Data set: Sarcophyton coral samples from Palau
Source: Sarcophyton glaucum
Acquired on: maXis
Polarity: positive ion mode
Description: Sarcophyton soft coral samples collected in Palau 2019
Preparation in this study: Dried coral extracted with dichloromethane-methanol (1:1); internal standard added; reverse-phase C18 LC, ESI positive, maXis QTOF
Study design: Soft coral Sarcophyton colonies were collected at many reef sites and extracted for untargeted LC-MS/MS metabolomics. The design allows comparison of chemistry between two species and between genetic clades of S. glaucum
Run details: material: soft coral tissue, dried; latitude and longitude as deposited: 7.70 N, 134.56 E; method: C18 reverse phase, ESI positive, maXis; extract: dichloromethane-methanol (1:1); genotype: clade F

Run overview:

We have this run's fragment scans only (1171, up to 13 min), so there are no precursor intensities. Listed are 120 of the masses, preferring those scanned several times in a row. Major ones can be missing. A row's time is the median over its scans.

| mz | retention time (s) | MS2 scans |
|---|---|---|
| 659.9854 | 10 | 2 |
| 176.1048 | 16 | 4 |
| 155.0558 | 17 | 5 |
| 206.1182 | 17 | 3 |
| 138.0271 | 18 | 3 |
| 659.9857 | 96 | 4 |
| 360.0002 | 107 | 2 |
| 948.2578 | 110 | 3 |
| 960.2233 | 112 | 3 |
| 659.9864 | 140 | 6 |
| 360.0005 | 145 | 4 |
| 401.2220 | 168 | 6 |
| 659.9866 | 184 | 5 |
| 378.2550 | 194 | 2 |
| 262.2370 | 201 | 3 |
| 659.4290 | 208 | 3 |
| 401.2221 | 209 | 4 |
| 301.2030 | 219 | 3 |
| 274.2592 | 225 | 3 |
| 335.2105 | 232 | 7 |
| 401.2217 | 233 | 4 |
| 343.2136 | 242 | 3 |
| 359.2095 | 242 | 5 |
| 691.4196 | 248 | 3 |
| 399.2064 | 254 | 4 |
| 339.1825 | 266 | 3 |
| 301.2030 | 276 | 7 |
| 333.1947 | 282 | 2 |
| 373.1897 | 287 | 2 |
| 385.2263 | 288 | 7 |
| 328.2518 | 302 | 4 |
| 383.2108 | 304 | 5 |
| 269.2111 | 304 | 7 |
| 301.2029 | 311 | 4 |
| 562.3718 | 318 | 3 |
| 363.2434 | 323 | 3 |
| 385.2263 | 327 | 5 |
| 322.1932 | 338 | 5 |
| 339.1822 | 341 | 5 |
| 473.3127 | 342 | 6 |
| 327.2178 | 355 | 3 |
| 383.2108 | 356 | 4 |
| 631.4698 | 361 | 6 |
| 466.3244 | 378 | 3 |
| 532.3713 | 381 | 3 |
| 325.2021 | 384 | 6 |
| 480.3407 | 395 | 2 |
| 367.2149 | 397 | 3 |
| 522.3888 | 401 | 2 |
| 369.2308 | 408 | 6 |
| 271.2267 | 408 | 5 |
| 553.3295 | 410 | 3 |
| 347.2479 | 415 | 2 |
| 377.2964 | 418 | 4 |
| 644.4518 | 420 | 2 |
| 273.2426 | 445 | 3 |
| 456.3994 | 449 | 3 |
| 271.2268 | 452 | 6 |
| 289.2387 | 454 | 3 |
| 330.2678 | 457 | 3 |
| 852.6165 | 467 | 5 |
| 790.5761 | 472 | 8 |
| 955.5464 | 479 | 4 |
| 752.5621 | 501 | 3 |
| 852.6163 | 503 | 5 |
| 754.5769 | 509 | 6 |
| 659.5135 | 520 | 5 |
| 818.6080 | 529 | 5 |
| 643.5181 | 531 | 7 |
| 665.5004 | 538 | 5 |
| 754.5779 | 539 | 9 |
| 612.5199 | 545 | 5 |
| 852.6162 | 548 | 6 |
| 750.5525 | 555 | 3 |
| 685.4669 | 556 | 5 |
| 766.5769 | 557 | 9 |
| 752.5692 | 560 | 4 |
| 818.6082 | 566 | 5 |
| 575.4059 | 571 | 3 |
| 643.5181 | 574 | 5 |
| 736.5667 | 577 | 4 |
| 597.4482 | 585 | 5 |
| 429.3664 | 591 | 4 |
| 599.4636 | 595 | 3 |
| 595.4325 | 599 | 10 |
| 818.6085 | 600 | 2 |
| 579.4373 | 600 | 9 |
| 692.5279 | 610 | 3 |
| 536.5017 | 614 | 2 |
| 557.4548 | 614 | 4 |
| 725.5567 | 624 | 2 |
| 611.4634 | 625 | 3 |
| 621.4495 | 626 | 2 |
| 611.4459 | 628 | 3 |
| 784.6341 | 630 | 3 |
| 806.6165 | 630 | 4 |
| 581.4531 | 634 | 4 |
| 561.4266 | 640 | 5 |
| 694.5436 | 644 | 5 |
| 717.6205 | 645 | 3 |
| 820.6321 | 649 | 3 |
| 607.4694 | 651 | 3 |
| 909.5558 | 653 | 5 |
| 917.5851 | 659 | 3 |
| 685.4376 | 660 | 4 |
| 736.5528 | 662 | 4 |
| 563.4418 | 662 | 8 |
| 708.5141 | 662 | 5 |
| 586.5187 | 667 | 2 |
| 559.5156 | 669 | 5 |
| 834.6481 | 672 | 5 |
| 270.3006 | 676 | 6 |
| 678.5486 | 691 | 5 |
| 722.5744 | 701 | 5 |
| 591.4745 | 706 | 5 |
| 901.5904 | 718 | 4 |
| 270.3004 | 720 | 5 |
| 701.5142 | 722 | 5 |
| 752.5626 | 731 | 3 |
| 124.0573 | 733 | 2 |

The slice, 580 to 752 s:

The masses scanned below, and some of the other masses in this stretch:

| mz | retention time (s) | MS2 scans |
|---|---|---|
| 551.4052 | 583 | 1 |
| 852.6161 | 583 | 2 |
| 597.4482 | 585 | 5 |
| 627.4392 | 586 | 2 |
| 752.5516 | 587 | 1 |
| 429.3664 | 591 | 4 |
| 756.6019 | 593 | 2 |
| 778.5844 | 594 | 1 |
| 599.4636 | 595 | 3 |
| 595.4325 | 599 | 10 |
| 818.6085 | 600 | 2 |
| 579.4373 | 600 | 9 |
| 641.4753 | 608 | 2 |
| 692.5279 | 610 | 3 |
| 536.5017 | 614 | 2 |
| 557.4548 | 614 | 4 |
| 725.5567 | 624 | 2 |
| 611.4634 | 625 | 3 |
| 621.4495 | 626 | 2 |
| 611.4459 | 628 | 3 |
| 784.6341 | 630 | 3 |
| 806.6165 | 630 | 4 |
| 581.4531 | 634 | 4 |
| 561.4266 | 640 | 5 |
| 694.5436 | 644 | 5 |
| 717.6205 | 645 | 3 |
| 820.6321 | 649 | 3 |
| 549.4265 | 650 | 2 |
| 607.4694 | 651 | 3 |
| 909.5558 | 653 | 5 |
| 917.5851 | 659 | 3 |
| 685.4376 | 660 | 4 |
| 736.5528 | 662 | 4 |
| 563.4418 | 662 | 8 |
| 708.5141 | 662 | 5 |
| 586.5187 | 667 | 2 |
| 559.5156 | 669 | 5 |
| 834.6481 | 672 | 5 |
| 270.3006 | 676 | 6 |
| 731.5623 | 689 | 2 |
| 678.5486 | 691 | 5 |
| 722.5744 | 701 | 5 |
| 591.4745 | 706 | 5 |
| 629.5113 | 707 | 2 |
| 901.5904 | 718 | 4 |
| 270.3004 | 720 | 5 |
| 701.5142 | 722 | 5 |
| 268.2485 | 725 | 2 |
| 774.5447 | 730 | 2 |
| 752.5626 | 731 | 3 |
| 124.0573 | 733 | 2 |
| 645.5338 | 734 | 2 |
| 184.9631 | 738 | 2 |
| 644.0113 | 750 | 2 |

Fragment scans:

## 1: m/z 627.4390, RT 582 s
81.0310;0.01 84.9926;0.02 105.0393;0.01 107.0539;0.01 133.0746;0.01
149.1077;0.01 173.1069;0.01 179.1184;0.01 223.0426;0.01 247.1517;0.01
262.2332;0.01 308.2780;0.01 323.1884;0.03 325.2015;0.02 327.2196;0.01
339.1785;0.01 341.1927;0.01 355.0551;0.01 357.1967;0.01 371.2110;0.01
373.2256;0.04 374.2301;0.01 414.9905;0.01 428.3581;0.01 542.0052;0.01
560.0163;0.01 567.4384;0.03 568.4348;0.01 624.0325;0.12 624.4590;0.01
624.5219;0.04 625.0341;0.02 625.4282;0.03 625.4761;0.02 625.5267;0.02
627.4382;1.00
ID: Fragments with one fitting formula: 173.1069 C11H13N2+, 149.1077 C9H13N2+. No formula scored well. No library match.

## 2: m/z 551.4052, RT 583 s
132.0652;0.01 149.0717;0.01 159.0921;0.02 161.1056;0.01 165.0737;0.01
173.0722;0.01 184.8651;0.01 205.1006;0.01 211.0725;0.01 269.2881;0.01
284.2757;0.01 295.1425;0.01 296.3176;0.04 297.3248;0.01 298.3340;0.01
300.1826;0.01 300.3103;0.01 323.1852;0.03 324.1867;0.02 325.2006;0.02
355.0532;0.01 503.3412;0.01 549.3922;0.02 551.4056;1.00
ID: Fragments with one fitting formula: 159.0921 C10H11N2+, 132.0652 C5H10NO3+. Possible markers: 159.0921 (tryptophan immonium). No formula scored well. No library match.

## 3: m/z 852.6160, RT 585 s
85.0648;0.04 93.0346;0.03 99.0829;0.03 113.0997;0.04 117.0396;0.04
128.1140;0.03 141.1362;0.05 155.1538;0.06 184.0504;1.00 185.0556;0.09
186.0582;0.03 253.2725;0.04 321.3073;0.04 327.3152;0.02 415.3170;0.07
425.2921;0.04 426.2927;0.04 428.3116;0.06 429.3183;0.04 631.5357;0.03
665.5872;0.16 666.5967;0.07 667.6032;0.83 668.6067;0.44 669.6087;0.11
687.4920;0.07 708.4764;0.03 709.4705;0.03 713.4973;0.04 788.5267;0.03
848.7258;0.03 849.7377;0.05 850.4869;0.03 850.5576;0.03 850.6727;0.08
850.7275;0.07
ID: Ion formula probably C48H87NO9P+.
Annotated peaks: m/z 665.5872 C45H77O3+ | m/z 666.5967 C41H81NO3P+ | m/z 667.6032 C45H79O3+

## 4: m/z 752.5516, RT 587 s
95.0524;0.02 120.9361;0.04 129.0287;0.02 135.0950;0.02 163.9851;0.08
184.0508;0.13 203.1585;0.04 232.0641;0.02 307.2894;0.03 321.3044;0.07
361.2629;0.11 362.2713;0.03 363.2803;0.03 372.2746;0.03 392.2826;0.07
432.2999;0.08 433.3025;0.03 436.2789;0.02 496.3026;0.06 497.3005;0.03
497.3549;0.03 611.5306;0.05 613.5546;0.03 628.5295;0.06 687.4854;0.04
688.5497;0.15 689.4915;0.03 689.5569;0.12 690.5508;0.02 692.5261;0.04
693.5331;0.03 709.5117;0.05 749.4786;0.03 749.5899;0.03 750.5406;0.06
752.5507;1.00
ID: Neutral losses: C2H8NO4P to 611.5306. No formula scored well. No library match.

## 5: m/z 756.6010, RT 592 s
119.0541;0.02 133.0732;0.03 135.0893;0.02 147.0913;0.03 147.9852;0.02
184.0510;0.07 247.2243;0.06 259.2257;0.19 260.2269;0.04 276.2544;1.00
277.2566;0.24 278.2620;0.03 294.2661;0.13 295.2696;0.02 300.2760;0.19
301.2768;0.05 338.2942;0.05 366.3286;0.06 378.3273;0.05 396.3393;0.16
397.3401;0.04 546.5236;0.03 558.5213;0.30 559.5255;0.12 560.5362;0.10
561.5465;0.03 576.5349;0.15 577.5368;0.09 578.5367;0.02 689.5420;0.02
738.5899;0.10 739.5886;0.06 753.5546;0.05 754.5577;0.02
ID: Ion formula probably C43H82NO9+. A better scan would help confirm this.
Annotated peaks: m/z 276.2544 C15H34NO3+ | m/z 396.3393 C28H44O+• | m/z 576.5349 C37H70NO3+ | m/z 738.5899 C43H80NO8+

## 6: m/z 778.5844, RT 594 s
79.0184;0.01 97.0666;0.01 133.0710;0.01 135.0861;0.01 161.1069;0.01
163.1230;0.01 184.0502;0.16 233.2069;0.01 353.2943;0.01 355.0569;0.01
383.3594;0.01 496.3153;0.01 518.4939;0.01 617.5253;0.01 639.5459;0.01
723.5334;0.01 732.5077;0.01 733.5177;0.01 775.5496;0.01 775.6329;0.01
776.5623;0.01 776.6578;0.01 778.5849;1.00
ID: Ion formula probably C43H81NNaO9+. This ion alone may not settle the call.

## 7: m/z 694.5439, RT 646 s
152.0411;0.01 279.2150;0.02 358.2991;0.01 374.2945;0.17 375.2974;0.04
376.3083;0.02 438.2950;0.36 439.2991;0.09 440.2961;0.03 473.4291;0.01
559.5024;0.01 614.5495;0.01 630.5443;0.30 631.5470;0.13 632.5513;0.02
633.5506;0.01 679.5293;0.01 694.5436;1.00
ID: Likely inorganic or metal-containing ion. A better scan would help confirm this.

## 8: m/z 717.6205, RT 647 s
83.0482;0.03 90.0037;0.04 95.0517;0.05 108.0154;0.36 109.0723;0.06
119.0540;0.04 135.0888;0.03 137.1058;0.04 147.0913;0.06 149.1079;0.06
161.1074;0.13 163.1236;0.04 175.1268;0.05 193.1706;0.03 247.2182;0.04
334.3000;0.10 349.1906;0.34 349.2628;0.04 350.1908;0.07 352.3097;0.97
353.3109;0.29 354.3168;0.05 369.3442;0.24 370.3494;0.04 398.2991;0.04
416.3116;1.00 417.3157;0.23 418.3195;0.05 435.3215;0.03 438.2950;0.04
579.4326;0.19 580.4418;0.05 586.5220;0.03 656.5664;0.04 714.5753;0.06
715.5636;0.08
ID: Fragments with one fitting formula: 161.1074 C10H13N2+, 149.1079 C9H13N2+, 147.0913 C9H11N2+. No formula scored well. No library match.

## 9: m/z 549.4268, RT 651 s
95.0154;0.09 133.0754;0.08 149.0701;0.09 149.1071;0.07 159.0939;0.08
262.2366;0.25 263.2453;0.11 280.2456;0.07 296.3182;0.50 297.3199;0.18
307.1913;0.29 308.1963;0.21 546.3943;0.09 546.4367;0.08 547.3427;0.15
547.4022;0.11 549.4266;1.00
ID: Fragments with one fitting formula: 149.1071 C9H13N2+, 133.0754 C8H9N2+. No formula scored well. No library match.

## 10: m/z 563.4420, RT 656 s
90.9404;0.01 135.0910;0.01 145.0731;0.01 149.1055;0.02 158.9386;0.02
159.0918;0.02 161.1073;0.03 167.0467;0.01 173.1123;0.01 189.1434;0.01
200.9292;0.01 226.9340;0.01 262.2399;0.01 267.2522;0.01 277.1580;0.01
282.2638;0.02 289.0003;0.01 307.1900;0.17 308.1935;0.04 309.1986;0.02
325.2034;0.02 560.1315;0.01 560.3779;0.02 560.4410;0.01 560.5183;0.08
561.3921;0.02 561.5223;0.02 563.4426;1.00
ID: Fragments with one fitting formula: 161.1073 C10H13N2+, 159.0918 C10H11N2+. No formula scored well. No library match.

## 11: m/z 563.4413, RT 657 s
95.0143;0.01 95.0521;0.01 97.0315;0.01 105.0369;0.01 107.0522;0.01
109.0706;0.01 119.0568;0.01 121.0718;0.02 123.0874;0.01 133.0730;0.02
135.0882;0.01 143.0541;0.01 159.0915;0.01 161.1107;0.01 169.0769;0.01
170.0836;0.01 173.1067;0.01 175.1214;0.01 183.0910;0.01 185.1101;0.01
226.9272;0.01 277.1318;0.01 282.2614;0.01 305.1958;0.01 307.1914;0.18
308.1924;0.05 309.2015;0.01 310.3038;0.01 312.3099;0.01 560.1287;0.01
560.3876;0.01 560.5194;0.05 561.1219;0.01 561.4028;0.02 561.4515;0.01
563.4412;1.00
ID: Fragments with one fitting formula: 173.1067 C11H13N2+, 159.0915 C10H11N2+. No formula scored well. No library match.

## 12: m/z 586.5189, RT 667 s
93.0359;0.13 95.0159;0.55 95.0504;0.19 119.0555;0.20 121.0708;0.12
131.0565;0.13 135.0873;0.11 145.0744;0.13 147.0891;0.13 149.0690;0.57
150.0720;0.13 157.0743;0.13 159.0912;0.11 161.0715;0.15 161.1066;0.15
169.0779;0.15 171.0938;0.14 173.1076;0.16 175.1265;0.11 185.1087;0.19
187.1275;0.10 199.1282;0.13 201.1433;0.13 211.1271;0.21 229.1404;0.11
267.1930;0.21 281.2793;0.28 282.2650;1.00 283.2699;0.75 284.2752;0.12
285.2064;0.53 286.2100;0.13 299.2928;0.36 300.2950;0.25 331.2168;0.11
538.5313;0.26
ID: Fragments with one fitting formula: 173.1076 C11H13N2+, 159.0912 C10H11N2+. No formula scored well. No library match.

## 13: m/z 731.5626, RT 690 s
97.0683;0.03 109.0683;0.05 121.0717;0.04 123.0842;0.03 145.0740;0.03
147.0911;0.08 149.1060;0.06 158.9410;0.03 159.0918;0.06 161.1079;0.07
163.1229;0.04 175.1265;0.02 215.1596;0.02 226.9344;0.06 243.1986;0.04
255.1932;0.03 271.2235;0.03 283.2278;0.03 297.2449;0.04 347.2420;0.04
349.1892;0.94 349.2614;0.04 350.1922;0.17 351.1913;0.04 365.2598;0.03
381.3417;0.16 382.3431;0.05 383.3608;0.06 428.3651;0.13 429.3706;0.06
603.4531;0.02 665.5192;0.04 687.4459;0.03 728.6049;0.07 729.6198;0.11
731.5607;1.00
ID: Fragments with one fitting formula: 161.1079 C10H13N2+, 159.0918 C10H11N2+, 147.0911 C9H11N2+. No formula scored well. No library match.

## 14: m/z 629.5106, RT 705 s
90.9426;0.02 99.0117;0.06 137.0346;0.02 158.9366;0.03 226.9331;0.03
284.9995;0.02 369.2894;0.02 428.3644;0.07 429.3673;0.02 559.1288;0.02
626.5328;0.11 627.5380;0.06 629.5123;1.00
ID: Likely inorganic or metal-containing ion. A better scan would help confirm this.

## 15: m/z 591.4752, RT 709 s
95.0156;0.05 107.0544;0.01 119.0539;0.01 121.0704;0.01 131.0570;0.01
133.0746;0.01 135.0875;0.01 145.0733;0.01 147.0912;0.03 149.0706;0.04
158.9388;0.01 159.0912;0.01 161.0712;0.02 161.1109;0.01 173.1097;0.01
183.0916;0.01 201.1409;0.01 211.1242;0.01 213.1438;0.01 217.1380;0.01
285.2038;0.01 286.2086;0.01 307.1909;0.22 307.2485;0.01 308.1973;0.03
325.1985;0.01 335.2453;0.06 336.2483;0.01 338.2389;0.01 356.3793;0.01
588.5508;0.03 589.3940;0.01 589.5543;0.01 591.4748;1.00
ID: Fragments with one fitting formula: 159.0912 C10H11N2+, 147.0912 C9H11N2+. Candidate ion formulas, none certain: C35H63N2O5+ 0.14. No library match.

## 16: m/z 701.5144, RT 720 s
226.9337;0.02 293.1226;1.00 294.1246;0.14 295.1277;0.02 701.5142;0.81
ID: Candidate ion formulas, none certain: C38H73N2O7S+ 0.39. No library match.

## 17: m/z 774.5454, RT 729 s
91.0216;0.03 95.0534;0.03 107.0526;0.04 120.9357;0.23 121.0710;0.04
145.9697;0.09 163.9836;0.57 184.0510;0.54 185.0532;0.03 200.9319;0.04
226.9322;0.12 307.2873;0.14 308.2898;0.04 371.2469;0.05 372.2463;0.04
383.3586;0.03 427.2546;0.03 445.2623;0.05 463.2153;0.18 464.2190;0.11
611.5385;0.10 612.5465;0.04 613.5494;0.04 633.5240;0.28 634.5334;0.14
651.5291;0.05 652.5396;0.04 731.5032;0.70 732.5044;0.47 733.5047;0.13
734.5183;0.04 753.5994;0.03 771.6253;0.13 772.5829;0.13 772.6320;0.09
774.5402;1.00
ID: Ion formula probably C43H78NNaO7P+. This ion alone may not settle the call.
Annotated peaks: m/z 184.0510 C12H8O2+• | m/z 464.2190 C22H36NNaO6P+ | m/z 634.5334 C39H73NO3P+ | m/z 732.5044 C41H74NaO7P+• | m/z 774.5402 C43H78NNaO7P+ (precursor)

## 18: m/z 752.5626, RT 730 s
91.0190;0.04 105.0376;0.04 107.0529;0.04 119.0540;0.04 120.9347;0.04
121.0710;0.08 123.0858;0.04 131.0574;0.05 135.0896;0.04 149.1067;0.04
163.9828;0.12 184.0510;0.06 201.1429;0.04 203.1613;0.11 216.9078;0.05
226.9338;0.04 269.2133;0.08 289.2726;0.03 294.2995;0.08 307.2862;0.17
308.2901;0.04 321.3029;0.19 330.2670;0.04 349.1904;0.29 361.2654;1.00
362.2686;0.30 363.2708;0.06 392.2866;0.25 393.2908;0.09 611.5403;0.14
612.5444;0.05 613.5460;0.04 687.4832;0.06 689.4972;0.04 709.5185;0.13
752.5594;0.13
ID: Ion formula probably C43H79NO7P+. A better scan would help confirm this.
Annotated peaks: m/z 611.5403 C41H71O3+ | m/z 709.5185 C41H74O7P+ | m/z 752.5594 C43H79NO7P+ (precursor)

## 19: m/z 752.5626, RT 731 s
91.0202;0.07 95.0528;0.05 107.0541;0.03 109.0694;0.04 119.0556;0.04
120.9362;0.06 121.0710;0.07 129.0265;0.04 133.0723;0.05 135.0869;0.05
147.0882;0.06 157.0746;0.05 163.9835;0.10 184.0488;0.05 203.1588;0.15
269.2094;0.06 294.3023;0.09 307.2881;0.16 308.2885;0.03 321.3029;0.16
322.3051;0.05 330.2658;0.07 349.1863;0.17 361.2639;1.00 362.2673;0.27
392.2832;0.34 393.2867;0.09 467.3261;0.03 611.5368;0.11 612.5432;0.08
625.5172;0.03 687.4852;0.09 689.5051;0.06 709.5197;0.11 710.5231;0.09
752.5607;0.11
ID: Ion formula probably C43H79NO7P+. A better scan would help confirm this.

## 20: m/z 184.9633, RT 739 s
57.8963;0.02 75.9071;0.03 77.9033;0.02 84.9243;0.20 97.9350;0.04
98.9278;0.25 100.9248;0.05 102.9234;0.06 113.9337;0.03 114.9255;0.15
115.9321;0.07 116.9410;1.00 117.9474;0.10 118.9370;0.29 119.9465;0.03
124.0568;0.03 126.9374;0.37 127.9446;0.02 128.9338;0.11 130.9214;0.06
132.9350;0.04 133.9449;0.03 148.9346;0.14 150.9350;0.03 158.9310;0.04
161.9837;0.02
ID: Likely inorganic or metal-containing ion.

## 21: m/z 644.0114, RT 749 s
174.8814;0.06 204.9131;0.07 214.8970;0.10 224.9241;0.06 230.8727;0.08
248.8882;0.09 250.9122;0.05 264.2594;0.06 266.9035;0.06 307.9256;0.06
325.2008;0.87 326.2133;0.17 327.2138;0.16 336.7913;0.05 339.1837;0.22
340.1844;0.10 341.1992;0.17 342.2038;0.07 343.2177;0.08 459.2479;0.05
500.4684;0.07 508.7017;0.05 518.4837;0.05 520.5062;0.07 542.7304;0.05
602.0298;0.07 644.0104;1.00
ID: Likely inorganic or metal-containing ion. A better scan would help confirm this.

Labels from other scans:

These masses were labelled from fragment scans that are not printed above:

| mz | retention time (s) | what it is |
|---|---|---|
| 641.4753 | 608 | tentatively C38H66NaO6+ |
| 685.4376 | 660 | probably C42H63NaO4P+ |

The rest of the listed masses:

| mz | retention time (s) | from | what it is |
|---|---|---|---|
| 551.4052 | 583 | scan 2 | unlabelled |
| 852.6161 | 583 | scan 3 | tentatively C48H87NO9P+ |
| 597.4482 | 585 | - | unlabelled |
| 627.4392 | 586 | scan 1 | unlabelled |
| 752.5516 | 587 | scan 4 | unlabelled |
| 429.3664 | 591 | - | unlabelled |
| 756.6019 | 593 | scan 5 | tentatively C43H82NO9+ |
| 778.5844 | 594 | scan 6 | tentatively C43H81NNaO9+ |
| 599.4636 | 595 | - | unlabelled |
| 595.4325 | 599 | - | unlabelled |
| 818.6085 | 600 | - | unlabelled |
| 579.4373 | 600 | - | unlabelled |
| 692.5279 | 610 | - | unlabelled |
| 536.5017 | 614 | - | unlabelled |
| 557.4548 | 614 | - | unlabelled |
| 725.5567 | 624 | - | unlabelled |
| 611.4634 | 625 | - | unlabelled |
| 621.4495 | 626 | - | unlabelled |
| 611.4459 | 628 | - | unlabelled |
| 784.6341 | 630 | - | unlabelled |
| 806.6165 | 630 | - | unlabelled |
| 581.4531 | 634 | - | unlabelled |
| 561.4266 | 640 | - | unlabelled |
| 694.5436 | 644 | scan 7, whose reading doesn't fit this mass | unlabelled |
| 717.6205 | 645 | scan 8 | unlabelled |
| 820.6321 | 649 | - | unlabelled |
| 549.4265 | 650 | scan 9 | unlabelled |
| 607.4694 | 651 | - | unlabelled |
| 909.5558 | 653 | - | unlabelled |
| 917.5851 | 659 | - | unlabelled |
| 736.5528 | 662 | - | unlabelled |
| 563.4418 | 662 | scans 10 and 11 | unlabelled |
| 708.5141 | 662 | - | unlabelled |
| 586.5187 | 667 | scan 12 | unlabelled |
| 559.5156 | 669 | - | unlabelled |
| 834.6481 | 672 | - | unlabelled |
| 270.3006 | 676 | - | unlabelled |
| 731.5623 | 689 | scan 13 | unlabelled |
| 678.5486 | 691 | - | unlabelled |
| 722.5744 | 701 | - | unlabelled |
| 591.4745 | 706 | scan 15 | unlabelled |
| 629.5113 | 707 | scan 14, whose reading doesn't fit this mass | unlabelled |
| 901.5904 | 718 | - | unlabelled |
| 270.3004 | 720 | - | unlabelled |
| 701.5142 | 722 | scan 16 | unlabelled |
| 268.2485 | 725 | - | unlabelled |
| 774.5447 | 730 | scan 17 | tentatively C43H78NNaO7P+ |
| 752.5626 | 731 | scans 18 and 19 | tentatively C43H79NO7P+ |
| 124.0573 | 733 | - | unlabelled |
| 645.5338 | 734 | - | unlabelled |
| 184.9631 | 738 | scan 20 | probably an inorganic or metal-containing ion |
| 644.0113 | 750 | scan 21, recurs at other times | probably an inorganic or metal-containing ion (perhaps background, or a peak's tail) |